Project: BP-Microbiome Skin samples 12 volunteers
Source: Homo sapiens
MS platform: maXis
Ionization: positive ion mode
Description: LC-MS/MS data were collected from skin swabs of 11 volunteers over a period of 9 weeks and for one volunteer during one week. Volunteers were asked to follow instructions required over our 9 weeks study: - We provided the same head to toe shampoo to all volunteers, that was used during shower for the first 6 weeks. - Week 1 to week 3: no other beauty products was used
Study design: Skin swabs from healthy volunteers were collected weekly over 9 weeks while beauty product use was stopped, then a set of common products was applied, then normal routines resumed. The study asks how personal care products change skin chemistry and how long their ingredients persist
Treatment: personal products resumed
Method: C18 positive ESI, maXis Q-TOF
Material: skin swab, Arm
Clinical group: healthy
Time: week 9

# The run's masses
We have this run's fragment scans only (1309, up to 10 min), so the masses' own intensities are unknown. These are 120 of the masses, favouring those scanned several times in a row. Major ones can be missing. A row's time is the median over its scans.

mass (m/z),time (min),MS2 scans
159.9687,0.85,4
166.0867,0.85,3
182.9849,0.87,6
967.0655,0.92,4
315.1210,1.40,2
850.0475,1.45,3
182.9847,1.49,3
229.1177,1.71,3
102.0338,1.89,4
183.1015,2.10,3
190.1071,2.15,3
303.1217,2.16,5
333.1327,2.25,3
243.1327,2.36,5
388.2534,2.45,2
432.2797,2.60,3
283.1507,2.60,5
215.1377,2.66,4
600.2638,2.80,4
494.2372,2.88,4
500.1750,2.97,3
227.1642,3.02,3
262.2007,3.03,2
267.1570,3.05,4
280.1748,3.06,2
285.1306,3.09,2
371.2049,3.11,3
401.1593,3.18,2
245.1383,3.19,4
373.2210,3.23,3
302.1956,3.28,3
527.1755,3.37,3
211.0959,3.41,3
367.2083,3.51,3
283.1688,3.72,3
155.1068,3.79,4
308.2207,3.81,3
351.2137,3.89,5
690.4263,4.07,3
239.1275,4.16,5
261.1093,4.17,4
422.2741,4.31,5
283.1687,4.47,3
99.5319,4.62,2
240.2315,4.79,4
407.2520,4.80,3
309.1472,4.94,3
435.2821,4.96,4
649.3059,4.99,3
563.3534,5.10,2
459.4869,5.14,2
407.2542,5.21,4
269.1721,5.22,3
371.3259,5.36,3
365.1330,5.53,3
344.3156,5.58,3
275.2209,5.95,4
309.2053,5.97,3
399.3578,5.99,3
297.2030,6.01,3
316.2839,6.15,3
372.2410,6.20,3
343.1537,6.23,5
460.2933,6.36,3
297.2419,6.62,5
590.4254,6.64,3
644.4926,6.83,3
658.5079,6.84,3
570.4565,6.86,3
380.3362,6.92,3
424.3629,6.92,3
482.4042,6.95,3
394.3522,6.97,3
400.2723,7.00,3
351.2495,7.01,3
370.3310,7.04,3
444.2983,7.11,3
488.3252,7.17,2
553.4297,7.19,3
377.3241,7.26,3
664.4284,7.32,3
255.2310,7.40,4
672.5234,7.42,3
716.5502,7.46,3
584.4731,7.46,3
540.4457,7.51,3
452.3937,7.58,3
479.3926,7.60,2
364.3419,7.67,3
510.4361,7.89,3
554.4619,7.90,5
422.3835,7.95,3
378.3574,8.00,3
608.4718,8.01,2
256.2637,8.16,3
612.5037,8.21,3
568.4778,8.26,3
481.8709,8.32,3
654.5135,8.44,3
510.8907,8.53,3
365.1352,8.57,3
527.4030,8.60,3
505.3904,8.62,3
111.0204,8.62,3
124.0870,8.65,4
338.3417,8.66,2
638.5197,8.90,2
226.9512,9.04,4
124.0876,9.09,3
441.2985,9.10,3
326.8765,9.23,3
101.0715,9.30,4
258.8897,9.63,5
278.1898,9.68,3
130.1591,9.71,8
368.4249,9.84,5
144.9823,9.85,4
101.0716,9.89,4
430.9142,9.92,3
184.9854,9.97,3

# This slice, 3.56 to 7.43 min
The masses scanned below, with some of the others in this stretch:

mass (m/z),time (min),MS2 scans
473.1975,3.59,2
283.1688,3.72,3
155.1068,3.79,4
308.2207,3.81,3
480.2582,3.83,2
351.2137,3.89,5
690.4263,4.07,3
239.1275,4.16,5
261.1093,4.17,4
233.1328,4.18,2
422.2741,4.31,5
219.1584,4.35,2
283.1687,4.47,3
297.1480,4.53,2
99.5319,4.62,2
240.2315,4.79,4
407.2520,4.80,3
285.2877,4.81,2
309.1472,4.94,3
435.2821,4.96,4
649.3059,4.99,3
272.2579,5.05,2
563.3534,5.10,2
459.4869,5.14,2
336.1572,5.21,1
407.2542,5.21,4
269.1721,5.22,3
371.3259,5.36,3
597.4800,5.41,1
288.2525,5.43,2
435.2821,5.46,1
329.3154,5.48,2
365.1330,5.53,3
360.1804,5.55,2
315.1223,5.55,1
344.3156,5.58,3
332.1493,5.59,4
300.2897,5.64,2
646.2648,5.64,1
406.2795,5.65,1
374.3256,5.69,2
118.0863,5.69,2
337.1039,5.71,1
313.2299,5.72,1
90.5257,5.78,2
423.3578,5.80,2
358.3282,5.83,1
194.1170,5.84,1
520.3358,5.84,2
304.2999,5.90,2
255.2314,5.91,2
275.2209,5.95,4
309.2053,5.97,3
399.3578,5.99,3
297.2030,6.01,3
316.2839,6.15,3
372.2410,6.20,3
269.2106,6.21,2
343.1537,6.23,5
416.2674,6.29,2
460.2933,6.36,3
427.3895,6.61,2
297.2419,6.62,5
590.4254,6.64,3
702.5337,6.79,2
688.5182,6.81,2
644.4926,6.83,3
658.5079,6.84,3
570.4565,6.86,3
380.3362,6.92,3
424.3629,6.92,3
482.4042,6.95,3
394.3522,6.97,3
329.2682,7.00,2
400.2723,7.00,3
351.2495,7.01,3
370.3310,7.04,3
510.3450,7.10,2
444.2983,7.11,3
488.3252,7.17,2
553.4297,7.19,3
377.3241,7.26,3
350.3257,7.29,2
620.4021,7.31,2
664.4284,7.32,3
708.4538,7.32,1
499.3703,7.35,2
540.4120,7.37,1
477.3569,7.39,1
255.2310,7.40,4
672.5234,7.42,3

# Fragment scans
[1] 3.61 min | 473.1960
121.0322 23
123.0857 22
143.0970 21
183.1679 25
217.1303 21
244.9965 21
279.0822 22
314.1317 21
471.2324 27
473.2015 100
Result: Best ion formula, uncertain: C20H34NaO11+. Another ion of the same compound would help confirm this. Much of the strong signal is not assigned to this ion.

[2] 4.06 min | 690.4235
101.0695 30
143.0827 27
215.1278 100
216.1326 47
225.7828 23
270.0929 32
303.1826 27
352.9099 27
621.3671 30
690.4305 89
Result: Low-mass fragments fit 101.0695 C4H9N2O+.

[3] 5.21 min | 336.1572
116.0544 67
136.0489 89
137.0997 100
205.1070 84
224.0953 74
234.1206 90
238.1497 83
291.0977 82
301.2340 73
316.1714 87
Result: Precursor loses C2H7N to 291.0977.

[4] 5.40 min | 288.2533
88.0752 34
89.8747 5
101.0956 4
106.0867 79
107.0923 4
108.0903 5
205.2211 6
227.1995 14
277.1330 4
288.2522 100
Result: [M+H]+ of C16H33NO3: Lauryl diethanolamide, CCCCCCCCCCCC(=O)N(CCO)CCO, or an isomer much like it. (p = 0.92). Class: Fatty Acyls.
Fragment ions:
  88.0752: C4H10NO+
  101.0956: C6H13O+
  106.0867: C4H12NO2+
  227.1995: C14H27O2+
  288.2522: C16H34NO3+ precursor
Candidates for C16H33NO3 [M+H]+, with the chance of each:
  Lauryl diethanolamide, CCCCCCCCCCCC(=O)N(CCO)CCO (15%)
  not listed (85%)

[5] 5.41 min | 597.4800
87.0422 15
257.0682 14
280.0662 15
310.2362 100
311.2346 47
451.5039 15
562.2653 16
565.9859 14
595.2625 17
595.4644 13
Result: Elutes with scan 4, and together they fit one molecule, C16H33NO3, as [M+H]+ there and [2M+Na]+ here. The ion is then C32H66N2NaO6+.

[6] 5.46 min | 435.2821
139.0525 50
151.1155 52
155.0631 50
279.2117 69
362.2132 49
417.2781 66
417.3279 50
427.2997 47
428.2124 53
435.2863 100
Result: Best ion formula, uncertain: C24H39N2O5+. This scan alone may not settle the call. Much of the strong signal is not assigned to this ion.

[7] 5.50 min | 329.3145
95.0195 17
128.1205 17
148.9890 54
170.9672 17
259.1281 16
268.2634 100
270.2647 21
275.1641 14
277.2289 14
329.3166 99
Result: Best ion formula, uncertain: C19H41N2O2+. This scan alone may not settle the call.

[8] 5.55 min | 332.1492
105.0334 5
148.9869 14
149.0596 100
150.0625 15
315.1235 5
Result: [M+NH4]+ of C18H18O5, probably Diethylene glycol dibenzoate, O=C(OCCOCCOC(=O)c1ccccc1)c1ccccc1. This scan alone may not settle the call. (p = 0.73).
Fragment ions:
  105.0334: C7H5O+ benzoyl
  149.0596: C9H9O2+
  315.1235: C18H19O5+
Candidates for C18H18O5 [M+NH4]+, with the chance of each:
  Diethylene glycol dibenzoate, O=C(OCCOCCOC(=O)c1ccccc1)c1ccccc1 (73%)
  not listed (27%)

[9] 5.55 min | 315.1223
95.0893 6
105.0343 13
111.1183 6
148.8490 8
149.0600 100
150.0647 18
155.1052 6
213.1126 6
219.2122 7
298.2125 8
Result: Best ion formula, uncertain: C18H19O5+. (p = 0.59).
Fragment ions:
  105.0343: C7H5O+
  149.0600: C9H9O2+
Candidates for C18H18O5 [M+H]+, with the chance of each:
  Diethylene glycol dibenzoate, O=C(OCCOCCOC(=O)c1ccccc1)c1ccccc1 (31%)
  not listed (69%)

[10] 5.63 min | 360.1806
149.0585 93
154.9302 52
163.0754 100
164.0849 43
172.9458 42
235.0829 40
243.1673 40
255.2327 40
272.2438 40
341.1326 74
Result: Best ion formula, uncertain: C20H26NO5+. Much of the strong signal is not assigned to this ion.

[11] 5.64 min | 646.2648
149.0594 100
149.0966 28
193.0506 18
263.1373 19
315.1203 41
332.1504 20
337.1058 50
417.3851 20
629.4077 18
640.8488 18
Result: [2M+NH4]+ of C18H18O5; best candidate, uncertain: Diethylene glycol dibenzoate, O=C(OCCOCCOC(=O)c1ccccc1)c1ccccc1. Another ion of the same compound would help confirm this. (p = 0.61).
Fragment ions:
  149.0594: C9H9O2+
  149.0966: C10H13O+
  193.0506: C10H9O4+
  315.1203: C18H19O5+
  332.1504: C18H22NO5+
  337.1058: C20H17O5+

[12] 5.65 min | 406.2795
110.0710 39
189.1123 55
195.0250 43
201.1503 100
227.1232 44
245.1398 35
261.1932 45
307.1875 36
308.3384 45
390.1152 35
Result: Ion formula C20H40NO7+; adduct and structure open. This scan alone may not settle the call. Much of the strong signal is not assigned to this ion.

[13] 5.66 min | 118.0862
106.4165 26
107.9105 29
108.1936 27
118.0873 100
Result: Ion formula C5H12NO2+; adduct and structure open. This scan alone may not settle the call.

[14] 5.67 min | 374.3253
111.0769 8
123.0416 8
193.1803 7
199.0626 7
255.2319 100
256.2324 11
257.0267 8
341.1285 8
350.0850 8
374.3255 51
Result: Best ion formula, uncertain: C21H44NO4+. This scan alone may not settle the call. (p = 0.88).
Fragment ions:
  255.2319: C16H31O2+
  374.3255: C21H44NO4+ precursor

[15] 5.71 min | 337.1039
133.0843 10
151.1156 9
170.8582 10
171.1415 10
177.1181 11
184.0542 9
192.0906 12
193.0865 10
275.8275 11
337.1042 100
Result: Best ion formula, uncertain: C18H18NaO5+. Another ion of the same compound would help confirm this.

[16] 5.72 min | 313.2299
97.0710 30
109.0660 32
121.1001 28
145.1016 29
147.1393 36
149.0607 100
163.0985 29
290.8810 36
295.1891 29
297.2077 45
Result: Low-mass fragments fit 145.1016 C11H13+, 109.0660 C7H9O+.

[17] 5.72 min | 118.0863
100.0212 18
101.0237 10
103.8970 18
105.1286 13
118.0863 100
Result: Best ion formula, uncertain: C5H12NO2+.

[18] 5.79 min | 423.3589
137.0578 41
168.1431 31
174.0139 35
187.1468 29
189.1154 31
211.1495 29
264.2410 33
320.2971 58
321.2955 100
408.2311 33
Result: Best ion formula, uncertain: C25H47N2O3+. This scan alone may not settle the call. Much of the strong signal is not assigned to this ion.

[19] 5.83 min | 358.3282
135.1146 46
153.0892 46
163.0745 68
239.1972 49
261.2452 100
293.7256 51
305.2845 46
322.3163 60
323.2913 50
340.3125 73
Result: Best ion formula, uncertain: C21H44NO3+. This scan alone may not settle the call. Much of the strong signal is not assigned to this ion.

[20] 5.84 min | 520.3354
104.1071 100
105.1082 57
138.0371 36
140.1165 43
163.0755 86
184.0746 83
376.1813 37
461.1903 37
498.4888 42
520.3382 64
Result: Ion formula C26H51NO7P+; adduct and structure open. This scan alone may not settle the call.

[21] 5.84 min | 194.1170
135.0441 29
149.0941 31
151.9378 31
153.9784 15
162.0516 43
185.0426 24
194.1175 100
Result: Best ion formula, uncertain: C11H16NO2+. This scan alone may not settle the call.

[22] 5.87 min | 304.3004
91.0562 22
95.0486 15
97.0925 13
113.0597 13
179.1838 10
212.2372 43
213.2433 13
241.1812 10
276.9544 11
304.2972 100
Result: Ion formula C21H38N+; adduct and structure open.

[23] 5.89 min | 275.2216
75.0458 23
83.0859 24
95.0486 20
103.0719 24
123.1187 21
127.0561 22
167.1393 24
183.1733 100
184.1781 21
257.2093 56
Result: A weak lead: MG 12:0, C15H30O4, [M+H]+.

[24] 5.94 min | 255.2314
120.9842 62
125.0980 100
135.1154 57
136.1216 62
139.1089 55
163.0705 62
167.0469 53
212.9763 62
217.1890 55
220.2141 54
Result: Best ion formula, uncertain: C16H31O2+. Much of the strong signal is not assigned to this ion.

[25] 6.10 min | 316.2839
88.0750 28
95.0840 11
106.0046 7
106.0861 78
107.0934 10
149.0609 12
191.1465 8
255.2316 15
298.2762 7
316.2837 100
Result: C18H38NO3+; most likely C18H37NO3 as [M+H]+. No structure assigned. (p = 0.96). Class: Fatty Acyls.
Fragment ions:
  88.0750: C4H10NO+
  95.0840: C7H11+
  106.0861: C4H12NO2+
  255.2316: C16H31O2+
  298.2762: C18H36NO2+
  316.2837: C18H38NO3+ precursor
Candidates for C18H37NO3 [M+H]+, with the chance of each:
  N,N-bis(2-hydroxyethyl)tetradecanamide, CCCCCCCCCCCCCC(=O)N(CCO)CCO (43%)
  not listed (57%)

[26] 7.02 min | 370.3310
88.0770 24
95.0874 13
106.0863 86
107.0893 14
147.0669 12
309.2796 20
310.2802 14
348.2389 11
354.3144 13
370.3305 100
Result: Ion formula C22H44NO3+; adduct and structure open. (p = 0.99).
Fragment ions:
  88.0770: C4H10NO+
  106.0863: C4H12NO2+
  309.2796: C20H37O2+
  370.3305: C22H44NO3+ precursor

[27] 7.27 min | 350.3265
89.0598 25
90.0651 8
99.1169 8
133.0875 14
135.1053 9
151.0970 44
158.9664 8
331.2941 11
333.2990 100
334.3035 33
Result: Tentatively 2-[2-(2-tridecoxyethoxy)ethoxy]ethanol, CCCCCCCCCCCCCOCCOCCOCCO or a related isomer (C19H40O4, [M+NH4]+). (p = 0.51).
Fragment ions:
  99.1169: C7H15+
  151.0970: C6H15O4+
  333.2990: C19H41O4+

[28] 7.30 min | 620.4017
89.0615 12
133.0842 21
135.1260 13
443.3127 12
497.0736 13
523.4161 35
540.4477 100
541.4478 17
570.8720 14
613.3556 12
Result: Best ion formula, uncertain: C28H62NO11S+. Another ion of the same compound would help confirm this.

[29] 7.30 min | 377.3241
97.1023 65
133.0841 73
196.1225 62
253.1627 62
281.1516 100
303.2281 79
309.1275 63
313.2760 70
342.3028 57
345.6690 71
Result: Best ion formula, uncertain: C21H45O5+. This scan alone may not settle the call. Much of the strong signal is not assigned to this ion.

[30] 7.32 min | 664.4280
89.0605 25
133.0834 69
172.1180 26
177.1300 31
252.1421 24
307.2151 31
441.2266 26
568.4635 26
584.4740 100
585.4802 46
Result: Best ion formula, uncertain: C30H66NO12S+. The call may need more than this one scan.

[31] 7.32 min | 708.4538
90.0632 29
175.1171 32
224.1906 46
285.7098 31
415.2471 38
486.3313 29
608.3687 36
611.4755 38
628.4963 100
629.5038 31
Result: Precursor loses SO3 to 628.4963.

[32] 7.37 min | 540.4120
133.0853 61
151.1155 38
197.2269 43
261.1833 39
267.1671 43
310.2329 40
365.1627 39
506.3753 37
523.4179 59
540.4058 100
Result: Best ion formula, uncertain: C27H58NO9+. The call may need more than this one scan. Much of the strong signal is not assigned to this ion.

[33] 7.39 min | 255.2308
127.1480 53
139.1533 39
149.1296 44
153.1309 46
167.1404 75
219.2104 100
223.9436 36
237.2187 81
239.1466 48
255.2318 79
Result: A weak lead: FA 16:1, C16H30O2, [M+H]+. Much of the strong signal is not assigned to this ion.

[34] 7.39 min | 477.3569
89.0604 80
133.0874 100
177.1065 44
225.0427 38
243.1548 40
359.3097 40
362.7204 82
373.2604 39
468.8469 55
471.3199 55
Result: Best ion formula, uncertain: C29H49O5+. This scan alone may not settle the call. Much of the strong signal is not assigned to this ion.

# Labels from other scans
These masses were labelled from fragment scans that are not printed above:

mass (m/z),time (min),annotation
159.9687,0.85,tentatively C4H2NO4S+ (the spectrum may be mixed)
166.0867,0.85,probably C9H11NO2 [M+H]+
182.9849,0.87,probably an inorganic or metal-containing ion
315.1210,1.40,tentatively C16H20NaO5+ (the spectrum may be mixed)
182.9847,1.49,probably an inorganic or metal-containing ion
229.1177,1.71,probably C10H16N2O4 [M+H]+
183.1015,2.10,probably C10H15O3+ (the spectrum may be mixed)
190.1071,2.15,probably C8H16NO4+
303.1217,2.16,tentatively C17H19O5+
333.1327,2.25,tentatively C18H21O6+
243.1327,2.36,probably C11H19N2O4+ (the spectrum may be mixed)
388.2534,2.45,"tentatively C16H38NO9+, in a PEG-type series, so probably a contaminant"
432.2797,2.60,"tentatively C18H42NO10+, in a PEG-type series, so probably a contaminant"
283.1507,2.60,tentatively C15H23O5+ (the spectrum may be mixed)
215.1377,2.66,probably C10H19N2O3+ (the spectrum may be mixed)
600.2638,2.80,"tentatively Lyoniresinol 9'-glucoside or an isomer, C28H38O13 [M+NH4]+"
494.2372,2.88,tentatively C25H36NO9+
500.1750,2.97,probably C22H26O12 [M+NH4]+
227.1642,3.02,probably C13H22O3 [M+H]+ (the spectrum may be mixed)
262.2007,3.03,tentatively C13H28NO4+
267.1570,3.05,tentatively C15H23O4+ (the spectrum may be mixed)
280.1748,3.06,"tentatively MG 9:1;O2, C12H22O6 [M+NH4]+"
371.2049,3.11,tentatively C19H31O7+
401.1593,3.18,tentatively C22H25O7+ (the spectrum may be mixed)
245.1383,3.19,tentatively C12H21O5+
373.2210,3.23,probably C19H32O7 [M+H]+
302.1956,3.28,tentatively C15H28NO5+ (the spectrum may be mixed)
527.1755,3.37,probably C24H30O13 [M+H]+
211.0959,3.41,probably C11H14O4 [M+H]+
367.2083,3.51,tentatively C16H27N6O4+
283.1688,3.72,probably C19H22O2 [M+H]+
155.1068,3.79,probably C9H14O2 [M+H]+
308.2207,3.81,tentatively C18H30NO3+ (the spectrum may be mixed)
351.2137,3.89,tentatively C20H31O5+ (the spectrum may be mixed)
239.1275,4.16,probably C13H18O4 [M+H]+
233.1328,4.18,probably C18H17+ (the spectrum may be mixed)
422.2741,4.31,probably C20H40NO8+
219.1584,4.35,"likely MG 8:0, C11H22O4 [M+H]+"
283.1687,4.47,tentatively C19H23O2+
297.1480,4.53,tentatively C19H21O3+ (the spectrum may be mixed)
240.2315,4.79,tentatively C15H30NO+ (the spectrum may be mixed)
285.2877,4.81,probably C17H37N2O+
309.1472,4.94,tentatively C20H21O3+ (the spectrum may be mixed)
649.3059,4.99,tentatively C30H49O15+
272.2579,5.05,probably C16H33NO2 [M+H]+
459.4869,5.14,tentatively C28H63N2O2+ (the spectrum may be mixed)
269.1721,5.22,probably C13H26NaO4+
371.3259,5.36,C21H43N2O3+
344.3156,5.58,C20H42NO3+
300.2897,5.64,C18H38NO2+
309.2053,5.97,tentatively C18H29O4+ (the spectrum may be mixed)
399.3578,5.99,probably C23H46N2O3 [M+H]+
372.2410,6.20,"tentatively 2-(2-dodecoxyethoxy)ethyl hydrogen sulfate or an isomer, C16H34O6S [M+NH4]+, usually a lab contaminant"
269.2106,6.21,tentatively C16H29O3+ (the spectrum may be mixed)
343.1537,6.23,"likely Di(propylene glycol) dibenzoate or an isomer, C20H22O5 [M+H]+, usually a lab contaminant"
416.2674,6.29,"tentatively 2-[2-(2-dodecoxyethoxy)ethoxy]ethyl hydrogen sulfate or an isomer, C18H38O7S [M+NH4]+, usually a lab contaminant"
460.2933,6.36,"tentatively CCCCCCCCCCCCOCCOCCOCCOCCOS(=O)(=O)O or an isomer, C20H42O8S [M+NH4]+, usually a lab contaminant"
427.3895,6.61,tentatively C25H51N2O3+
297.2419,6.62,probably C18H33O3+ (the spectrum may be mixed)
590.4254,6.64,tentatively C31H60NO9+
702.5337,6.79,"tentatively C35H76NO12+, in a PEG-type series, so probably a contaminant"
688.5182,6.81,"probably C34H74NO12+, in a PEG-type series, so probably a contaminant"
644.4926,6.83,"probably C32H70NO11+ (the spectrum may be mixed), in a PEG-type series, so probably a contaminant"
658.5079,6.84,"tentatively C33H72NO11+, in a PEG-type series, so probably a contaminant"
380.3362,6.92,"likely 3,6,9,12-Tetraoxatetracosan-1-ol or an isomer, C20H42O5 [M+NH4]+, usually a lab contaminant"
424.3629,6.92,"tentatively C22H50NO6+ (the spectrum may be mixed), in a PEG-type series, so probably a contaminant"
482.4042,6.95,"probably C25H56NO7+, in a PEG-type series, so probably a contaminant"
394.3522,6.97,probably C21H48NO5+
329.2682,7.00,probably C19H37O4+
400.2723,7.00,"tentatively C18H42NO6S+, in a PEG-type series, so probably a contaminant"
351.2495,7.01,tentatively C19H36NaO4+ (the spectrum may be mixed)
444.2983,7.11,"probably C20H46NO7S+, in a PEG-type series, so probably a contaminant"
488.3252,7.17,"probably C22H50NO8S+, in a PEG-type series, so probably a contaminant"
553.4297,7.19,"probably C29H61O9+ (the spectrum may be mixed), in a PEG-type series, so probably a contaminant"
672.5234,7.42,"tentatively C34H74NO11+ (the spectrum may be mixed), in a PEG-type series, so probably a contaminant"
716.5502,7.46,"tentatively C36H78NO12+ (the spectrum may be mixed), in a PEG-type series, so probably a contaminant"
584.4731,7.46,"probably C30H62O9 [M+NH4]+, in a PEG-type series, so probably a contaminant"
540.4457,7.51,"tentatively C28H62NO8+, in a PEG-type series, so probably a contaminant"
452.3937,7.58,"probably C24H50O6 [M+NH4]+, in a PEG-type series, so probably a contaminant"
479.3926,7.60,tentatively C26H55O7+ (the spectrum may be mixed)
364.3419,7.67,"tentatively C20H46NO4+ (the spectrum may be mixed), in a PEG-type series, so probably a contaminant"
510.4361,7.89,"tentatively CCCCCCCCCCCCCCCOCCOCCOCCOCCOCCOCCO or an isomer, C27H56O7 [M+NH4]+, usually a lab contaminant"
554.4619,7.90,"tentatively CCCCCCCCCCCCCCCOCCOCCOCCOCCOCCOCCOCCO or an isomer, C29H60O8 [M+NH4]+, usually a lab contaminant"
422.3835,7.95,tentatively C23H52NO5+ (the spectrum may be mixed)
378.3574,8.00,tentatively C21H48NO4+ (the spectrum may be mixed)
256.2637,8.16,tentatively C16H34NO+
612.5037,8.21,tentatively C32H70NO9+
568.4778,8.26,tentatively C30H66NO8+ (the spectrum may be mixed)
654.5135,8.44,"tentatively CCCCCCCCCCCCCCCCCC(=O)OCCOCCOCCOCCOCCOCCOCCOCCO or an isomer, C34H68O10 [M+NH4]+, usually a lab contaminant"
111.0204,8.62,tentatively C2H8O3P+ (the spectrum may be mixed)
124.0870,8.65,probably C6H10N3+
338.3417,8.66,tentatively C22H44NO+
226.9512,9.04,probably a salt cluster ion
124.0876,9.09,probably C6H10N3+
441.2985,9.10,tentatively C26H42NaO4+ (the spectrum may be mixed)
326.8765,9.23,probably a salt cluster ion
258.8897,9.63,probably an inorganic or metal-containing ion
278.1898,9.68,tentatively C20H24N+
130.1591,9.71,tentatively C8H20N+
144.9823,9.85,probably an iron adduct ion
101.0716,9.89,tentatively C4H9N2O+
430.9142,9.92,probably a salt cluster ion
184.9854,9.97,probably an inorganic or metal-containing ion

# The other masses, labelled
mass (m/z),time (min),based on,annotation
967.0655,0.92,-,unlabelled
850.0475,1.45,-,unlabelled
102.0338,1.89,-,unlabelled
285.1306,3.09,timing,probably [M+Na]+ of the molecule that gives 280.1748 (tentatively MG 9:1;O2)
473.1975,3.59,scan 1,tentatively C20H34NaO11+ (the spectrum may be mixed)
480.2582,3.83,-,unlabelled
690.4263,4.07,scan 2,unlabelled
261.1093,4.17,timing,probably [M+Na]+ of the molecule that gives 239.1275 (C13H18O4)
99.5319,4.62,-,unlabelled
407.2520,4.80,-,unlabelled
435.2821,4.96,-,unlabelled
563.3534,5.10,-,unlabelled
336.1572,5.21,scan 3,unlabelled
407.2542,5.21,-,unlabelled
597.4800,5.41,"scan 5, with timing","probably [2M+Na]+ of the molecule that gives 288.2525 (Lauryl diethanolamide or an isomer), usually a lab contaminant"
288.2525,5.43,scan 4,"Lauryl diethanolamide or an isomer, C16H33NO3 [M+H]+, usually a lab contaminant"
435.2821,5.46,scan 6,tentatively C24H39N2O5+ (the spectrum may be mixed)
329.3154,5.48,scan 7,tentatively C19H41N2O2+
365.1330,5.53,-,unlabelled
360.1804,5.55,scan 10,tentatively C20H26NO5+ (the spectrum may be mixed)
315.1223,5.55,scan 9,tentatively C18H19O5+
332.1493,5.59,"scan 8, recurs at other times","likely Diethylene glycol dibenzoate, C18H18O5 [M+NH4]+, usually a lab contaminant (perhaps background, or a peak's tail)"
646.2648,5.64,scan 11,"tentatively Diethylene glycol dibenzoate, C18H18O5 [2M+NH4]+, usually a lab contaminant"
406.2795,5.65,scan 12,probably C20H40NO7+ (the spectrum may be mixed)
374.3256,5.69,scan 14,tentatively C21H44NO4+
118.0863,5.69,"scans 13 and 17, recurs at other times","probably C5H12NO2+ (perhaps background, or a peak's tail)"
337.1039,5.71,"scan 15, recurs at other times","tentatively C18H18NaO5+ (perhaps background, or a peak's tail)"
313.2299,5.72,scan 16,unlabelled
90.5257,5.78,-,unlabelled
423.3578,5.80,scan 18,tentatively C25H47N2O3+ (the spectrum may be mixed)
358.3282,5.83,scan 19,tentatively C21H44NO3+ (the spectrum may be mixed)
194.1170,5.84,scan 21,tentatively C11H16NO2+
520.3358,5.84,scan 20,probably C26H51NO7P+
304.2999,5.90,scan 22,probably C21H38N+
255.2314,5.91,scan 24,tentatively C16H31O2+ (the spectrum may be mixed)
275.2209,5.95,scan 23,"tentatively MG 12:0, C15H30O4 [M+H]+"
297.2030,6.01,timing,probably [M+Na]+ of the molecule that gives 275.2209 (tentatively MG 12:0)
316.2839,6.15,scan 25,probably C18H37NO3 [M+H]+
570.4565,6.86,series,"probably an ethoxylated polymer, one of a series 44.026 Da apart in neutral mass"
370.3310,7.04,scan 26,C22H44NO3+
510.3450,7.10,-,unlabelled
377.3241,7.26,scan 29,tentatively C21H45O5+ (the spectrum may be mixed)
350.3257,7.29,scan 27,"tentatively 2-[2-(2-tridecoxyethoxy)ethoxy]ethanol or an isomer, C19H40O4 [M+NH4]+, usually a lab contaminant"
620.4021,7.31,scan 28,"tentatively C28H62NO11S+, in a PEG-type series, so probably a contaminant"
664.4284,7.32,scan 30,"tentatively C30H66NO12S+, in a PEG-type series, so probably a contaminant"
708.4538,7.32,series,"probably an ethoxylated polymer, one of a series 44.026 Da apart in neutral mass"
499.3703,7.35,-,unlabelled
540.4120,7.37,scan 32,tentatively C27H58NO9+ (the spectrum may be mixed)
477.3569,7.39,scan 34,tentatively C29H49O5+ (the spectrum may be mixed)
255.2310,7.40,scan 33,"tentatively FA 16:1, C16H30O2 [M+H]+ (the spectrum may be mixed)"
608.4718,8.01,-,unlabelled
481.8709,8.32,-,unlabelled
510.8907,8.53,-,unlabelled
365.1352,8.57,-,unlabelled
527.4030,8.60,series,"probably an ethoxylated polymer, one of a series 44.026 Da apart in neutral mass"
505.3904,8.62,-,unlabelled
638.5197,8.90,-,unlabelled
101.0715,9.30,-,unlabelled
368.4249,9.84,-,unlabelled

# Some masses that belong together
- At 3.06 min, 2 masses probably come from one molecule, tentatively MG 9:1;O2 (C12H22O6): 280.1748 [M+NH4]+ and 285.1306 [M+Na]+.
- At 4.16 min, 2 masses probably come from one molecule, C13H18O4: 239.1275 [M+H]+ and 261.1093 [M+Na]+.
- At 5.43 min, 2 masses probably come from one molecule, Lauryl diethanolamide or an isomer (C16H33NO3), usually a lab contaminant: 288.2525 [M+H]+ and 597.4800 [2M+Na]+.
- At 5.95 min, 2 masses probably come from one molecule, tentatively MG 12:0 (C15H30O4): 275.2209 [M+H]+ and 297.2030 [M+Na]+.